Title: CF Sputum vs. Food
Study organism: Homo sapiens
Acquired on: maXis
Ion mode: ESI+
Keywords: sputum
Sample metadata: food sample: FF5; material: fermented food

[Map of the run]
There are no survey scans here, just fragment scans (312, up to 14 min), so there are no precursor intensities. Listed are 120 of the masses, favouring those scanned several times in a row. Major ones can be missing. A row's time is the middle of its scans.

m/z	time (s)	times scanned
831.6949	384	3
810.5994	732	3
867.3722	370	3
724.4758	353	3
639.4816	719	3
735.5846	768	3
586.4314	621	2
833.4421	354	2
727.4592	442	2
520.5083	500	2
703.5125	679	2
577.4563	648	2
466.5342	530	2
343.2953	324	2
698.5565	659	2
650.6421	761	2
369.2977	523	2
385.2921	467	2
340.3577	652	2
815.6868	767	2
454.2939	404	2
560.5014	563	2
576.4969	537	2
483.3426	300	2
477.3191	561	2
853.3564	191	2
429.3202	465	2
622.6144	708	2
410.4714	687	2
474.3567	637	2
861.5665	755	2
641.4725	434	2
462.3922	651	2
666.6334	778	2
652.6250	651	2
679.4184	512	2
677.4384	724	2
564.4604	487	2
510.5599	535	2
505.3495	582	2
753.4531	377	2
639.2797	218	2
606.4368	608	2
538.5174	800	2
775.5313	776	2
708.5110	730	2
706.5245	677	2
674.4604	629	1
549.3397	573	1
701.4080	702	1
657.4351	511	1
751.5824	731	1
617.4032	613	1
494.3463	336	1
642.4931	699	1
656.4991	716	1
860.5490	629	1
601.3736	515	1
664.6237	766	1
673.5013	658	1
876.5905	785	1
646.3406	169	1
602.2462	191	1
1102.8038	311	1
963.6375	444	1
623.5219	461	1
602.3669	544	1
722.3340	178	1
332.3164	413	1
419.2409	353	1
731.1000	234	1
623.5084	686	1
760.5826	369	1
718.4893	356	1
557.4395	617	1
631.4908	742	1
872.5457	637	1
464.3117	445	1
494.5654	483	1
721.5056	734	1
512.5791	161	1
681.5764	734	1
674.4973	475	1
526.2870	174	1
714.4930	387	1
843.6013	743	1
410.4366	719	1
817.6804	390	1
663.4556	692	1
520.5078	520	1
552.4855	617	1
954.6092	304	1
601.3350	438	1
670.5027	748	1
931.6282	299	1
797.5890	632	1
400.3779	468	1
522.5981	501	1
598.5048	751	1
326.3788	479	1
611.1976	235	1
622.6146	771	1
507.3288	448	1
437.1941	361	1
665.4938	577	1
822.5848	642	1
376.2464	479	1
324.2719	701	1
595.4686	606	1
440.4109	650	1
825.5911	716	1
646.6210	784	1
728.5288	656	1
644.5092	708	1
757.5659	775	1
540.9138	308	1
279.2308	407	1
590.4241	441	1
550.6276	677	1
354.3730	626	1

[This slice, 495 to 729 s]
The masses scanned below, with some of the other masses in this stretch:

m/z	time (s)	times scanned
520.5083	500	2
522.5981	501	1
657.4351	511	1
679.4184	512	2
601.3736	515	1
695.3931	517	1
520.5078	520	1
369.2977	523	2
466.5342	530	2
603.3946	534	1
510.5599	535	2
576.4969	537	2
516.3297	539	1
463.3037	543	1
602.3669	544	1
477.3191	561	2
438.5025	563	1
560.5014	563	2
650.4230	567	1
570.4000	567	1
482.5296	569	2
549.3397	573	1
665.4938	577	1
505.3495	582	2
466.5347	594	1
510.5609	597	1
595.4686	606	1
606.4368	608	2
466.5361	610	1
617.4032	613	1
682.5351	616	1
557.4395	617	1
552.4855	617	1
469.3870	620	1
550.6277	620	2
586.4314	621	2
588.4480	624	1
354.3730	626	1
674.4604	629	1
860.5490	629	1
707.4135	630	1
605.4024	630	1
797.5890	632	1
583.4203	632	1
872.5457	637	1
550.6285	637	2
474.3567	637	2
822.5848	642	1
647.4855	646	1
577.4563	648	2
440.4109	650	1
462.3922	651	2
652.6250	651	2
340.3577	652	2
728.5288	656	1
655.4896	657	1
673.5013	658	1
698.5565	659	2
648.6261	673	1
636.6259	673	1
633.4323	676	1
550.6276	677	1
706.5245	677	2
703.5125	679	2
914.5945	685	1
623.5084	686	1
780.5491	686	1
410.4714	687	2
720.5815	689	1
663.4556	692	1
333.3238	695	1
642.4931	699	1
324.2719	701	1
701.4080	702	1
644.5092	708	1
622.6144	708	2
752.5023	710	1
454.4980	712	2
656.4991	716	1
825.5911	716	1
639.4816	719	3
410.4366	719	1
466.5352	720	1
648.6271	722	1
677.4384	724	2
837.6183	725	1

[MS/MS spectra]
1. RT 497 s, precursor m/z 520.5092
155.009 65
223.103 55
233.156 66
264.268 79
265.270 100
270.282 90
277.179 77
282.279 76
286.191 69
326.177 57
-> Fragments are those of a ceramide. Mass fits Cer 18:1;O2/16:0, C34H67NO3, as [M+H-H2O]+.
Peak formulas, by exact mass:
- m/z 264.268 C18H34N+
- m/z 282.279 C18H36NO+

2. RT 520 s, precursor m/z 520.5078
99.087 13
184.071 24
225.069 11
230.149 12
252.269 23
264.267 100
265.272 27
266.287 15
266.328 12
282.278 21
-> Cer 18:1;O2/16:0, C34H67NO3, [M+H-H2O]+; ceramide by its class-specific fragments.
Peak formulas, by exact mass:
- m/z 252.269 C17H34N+

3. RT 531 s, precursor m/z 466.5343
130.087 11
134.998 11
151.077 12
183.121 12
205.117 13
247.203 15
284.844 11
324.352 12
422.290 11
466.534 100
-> Tentative composition C32H68N+. Much of the strong signal is not assigned to this ion.

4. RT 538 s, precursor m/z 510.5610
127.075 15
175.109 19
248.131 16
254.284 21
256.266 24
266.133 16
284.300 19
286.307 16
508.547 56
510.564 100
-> Tentative composition C34H72NO+. Much of the strong signal is not assigned to this ion.

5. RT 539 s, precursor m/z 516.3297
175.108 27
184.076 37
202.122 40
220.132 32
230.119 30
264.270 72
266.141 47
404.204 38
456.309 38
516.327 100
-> Precursor loses C2H4O2 to 456.309.

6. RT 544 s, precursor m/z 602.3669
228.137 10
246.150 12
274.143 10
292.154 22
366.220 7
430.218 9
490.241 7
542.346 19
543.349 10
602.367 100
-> Precursor loses C2H4O2 to 542.346.

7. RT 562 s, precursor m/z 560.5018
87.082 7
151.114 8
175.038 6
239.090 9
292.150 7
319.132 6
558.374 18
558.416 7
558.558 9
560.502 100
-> Composition C34H67NNaO3+; not identified further. This ion alone may not settle the call.

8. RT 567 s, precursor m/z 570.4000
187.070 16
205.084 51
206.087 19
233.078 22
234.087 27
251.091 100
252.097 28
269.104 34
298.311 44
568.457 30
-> Unassigned.

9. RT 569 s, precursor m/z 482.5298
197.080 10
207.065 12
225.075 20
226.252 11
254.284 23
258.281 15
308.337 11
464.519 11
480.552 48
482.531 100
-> Composition C32H68NO+; not identified further. This scan alone may not settle the call.

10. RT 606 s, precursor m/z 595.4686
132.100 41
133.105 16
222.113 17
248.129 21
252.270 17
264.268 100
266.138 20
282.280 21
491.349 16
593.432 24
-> Tentative composition C34H63N2O6+. Estimated probability 0.54.
Peak formulas, by exact mass:
- m/z 222.113 C12H16NO3+
- m/z 248.129 C14H18NO3+
- m/z 252.270 C17H34N+
- m/z 264.268 C18H34N+
- m/z 266.138 C14H20NO4+
- m/z 282.280 C18H36NO+

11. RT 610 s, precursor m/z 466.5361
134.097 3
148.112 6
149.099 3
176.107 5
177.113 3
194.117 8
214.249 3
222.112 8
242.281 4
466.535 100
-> Small ions: 148.112 C10H14N+.

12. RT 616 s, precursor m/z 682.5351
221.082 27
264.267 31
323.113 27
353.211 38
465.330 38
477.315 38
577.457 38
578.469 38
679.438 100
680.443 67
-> Not annotated.

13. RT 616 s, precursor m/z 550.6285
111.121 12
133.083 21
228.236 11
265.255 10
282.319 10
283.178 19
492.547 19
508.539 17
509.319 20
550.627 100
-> Tentative composition C38H80N+.

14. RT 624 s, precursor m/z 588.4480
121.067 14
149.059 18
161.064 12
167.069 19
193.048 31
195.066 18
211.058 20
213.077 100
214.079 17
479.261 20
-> Unassigned.

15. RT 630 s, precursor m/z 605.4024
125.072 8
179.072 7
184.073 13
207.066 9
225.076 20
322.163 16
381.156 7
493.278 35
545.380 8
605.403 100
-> Small ions: 125.072 C6H9N2O+.

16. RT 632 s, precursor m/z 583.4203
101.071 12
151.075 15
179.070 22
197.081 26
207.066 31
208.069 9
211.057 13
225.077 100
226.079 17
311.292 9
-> Small ions: 101.071 C4H9N2O+.

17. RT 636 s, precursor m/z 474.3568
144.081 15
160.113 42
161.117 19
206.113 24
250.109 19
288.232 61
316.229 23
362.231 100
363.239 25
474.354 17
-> Small ions: 160.113 C11H14N+, 144.081 C10H10N+.

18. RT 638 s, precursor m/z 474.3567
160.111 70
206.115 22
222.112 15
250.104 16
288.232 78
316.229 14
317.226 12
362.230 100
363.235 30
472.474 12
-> Unassigned.

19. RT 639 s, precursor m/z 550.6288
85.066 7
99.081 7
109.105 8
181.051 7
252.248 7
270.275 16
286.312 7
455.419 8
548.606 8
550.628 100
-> Tentative composition C38H80N+.

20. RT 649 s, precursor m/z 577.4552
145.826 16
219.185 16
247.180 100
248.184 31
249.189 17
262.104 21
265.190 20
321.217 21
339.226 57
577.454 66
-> Not annotated.

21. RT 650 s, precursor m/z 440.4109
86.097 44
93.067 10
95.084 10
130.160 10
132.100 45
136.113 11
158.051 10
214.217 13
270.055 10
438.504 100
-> Tentative composition C27H54NO3+. Much of the strong signal is not assigned to this ion.

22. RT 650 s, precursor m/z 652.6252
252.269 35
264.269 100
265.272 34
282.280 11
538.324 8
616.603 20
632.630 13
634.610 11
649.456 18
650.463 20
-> Ion C41H82NO4+, likely [M+H]+ of C41H81NO4; structure open. Estimated probability 0.90. Class: Sphingolipids.
Peak formulas, by exact mass:
- m/z 252.269 C17H34N+
- m/z 264.269 C18H34N+
- m/z 282.280 C18H36NO+
- m/z 616.603 C41H78NO2+ (2 H2O lost)

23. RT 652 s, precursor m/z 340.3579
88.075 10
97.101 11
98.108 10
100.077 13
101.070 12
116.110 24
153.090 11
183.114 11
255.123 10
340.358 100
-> Tentative composition C22H46NO+. This scan alone may not settle the call.

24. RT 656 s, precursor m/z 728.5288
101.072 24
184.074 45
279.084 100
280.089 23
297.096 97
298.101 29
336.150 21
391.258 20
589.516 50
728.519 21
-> Unknown.

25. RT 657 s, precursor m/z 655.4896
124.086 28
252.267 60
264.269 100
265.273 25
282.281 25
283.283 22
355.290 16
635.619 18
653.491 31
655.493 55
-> Tentative composition C36H67N2O8+.

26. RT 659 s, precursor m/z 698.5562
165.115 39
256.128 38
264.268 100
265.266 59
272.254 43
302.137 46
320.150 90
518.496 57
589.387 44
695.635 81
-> The fragments point to hexosylceramide: HexCer 18:1;O2/16:1, C40H75NO8, [M+H]+.
Peak formulas, by exact mass:
- m/z 165.115 C10H15NO+•
- m/z 264.268 C18H34N+
- m/z 302.137 C14H22O7+•
- m/z 320.150 C17H22NO5+
- m/z 518.496 C34H64NO2+

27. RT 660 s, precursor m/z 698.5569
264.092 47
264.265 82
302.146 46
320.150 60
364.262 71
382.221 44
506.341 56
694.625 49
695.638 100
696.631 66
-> Tentative composition C40H76NO8+.

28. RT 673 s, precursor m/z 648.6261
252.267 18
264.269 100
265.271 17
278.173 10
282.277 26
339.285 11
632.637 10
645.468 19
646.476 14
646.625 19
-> Ion C42H82NO3+, likely [M+H]+ of C42H81NO3; structure open.

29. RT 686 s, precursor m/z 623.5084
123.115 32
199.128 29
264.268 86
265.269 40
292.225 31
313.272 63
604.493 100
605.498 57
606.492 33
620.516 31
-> Precursor loses H2O to 605.498.

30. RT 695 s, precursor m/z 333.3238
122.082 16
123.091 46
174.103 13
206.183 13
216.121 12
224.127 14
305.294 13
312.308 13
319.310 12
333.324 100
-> Precursor loses C2H4 to 305.294. Small ions: 122.082 C4H12NO3+.

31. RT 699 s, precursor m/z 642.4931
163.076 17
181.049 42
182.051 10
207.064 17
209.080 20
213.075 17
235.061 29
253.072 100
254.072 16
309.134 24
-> Ion C36H68NO8+, likely [M+NH4]+ of C36H64O8; structure open. Estimated probability 0.77.
Peak formulas, by exact mass:
- m/z 163.076 C10H11O2+
- m/z 181.049 C9H9O4+
- m/z 235.061 C12H11O5+
- m/z 253.072 C12H13O6+
- m/z 309.134 C16H21O6+

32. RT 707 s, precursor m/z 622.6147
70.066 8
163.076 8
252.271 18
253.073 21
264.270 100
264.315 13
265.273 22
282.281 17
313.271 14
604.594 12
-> Fragments are those of a ceramide. Mass fits Cer 18:1;O2/22:0, C40H79NO3, as [M+H]+.
Peak formulas, by exact mass:
- m/z 70.066 C4H8N+
- m/z 264.270 C18H34N+
- m/z 282.281 C18H36NO+

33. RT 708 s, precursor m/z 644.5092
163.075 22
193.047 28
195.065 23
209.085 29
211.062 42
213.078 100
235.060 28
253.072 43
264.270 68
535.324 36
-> [M+H]+ of HexCer 18:1;O2/12:0, C36H69NO8 (rule-based lipid annotation).
Peak formulas, by exact mass:
- m/z 163.075 C10H11O2+
- m/z 195.065 C10H11O4+
- m/z 209.085 C14H11NO+•
- m/z 213.078 C13H11NO2+•
- m/z 235.060 C12H11O5+
- m/z 253.072 C12H13O6+
- m/z 264.270 C18H34N+

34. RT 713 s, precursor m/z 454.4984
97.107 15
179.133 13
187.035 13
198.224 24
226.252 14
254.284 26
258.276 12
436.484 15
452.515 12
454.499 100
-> Tentative composition C30H64NO+.

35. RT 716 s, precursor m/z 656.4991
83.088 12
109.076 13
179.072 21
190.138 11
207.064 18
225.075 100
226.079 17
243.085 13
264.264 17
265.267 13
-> Small ions: 109.076 C6H9N2+.

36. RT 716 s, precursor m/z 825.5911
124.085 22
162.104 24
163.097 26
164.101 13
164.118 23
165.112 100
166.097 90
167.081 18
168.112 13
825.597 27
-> Small ions: 166.097 C8H12N3O+, 164.118 C9H14N3+.

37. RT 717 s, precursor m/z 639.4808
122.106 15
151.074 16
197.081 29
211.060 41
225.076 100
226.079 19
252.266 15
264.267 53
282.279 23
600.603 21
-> Unknown.

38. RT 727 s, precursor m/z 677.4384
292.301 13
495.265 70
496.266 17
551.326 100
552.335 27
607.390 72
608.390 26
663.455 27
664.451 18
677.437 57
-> Tentative composition C37H66KO8+. This ion alone may not settle the call. Much of the strong signal is not assigned to this ion.

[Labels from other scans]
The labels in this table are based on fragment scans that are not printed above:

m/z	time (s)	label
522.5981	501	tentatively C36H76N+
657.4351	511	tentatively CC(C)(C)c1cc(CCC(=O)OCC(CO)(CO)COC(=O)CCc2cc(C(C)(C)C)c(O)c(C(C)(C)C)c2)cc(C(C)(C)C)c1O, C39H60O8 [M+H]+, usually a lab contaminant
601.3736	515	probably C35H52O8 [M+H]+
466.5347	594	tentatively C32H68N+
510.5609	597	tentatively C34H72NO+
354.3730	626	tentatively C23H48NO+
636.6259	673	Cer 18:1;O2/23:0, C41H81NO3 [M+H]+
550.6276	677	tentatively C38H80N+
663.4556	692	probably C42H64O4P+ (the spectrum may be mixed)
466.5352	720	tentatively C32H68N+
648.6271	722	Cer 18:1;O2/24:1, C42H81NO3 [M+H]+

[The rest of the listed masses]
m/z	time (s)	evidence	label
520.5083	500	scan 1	Cer 18:1;O2/16:0, C34H67NO3 [M+H-H2O]+
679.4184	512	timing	probably [M+Na]+ of the molecule that gives 657.4351 (C39H60O8), usually a lab contaminant
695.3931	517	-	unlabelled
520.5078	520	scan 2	Cer 18:1;O2/16:0, C34H67NO3 [M+H-H2O]+
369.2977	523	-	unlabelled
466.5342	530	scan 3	tentatively C32H68N+ (the spectrum may be mixed)
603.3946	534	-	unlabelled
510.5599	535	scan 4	tentatively C34H72NO+ (the spectrum may be mixed)
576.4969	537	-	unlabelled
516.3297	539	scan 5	unlabelled
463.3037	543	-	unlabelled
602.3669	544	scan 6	unlabelled
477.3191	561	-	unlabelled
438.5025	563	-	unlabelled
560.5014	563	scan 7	probably C34H67NNaO3+
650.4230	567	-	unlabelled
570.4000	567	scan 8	unlabelled
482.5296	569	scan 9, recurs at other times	probably C32H68NO+ (perhaps background, or a peak's tail)
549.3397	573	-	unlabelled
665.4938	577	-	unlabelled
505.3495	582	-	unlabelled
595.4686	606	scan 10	tentatively C34H63N2O6+
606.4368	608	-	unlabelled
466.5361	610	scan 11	unlabelled
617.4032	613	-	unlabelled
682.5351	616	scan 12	unlabelled
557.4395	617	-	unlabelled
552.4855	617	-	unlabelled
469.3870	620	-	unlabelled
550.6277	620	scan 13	tentatively C38H80N+
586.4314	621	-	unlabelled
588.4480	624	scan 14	unlabelled
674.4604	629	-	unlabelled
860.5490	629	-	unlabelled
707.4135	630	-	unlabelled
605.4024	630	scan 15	unlabelled
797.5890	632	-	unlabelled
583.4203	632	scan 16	unlabelled
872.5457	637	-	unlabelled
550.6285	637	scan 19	tentatively C38H80N+
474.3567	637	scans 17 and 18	unlabelled
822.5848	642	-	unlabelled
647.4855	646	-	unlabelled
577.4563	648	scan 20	unlabelled
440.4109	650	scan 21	tentatively C27H54NO3+ (the spectrum may be mixed)
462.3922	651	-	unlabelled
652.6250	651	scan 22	probably C41H81NO4 [M+H]+
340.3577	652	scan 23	tentatively C22H46NO+
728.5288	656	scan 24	unlabelled
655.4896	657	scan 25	tentatively C36H67N2O8+
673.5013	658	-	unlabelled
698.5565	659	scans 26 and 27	HexCer 18:1;O2/16:1, C40H75NO8 [M+H]+
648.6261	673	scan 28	probably C42H81NO3 [M+H]+
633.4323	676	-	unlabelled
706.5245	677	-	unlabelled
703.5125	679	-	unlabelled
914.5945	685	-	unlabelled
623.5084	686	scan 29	unlabelled
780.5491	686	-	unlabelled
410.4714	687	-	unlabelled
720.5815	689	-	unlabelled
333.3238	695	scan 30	unlabelled
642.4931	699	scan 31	probably C36H64O8 [M+NH4]+
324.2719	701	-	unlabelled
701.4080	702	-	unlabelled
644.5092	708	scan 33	HexCer 18:1;O2/12:0, C36H69NO8 [M+H]+
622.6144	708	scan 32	Cer 18:1;O2/22:0, C40H79NO3 [M+H]+
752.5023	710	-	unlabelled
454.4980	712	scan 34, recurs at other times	tentatively C30H64NO+ (perhaps background, or a peak's tail)
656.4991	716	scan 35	unlabelled
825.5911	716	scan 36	unlabelled
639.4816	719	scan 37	unlabelled
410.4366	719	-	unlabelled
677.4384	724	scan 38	tentatively C37H66KO8+ (the spectrum may be mixed)
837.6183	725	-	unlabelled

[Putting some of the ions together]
- At 511 s, 2 masses probably come from one molecule, tentatively CC(C)(C)c1cc(CCC(=O)OCC(CO)(CO)COC(=O)CCc2cc(C(C)(C)C)c(O)c(C(C)(C)C)c2)cc(C(C)(C)C)c1O (C39H60O8), usually a lab contaminant: 657.4351 [M+H]+ and 679.4184 [M+Na]+.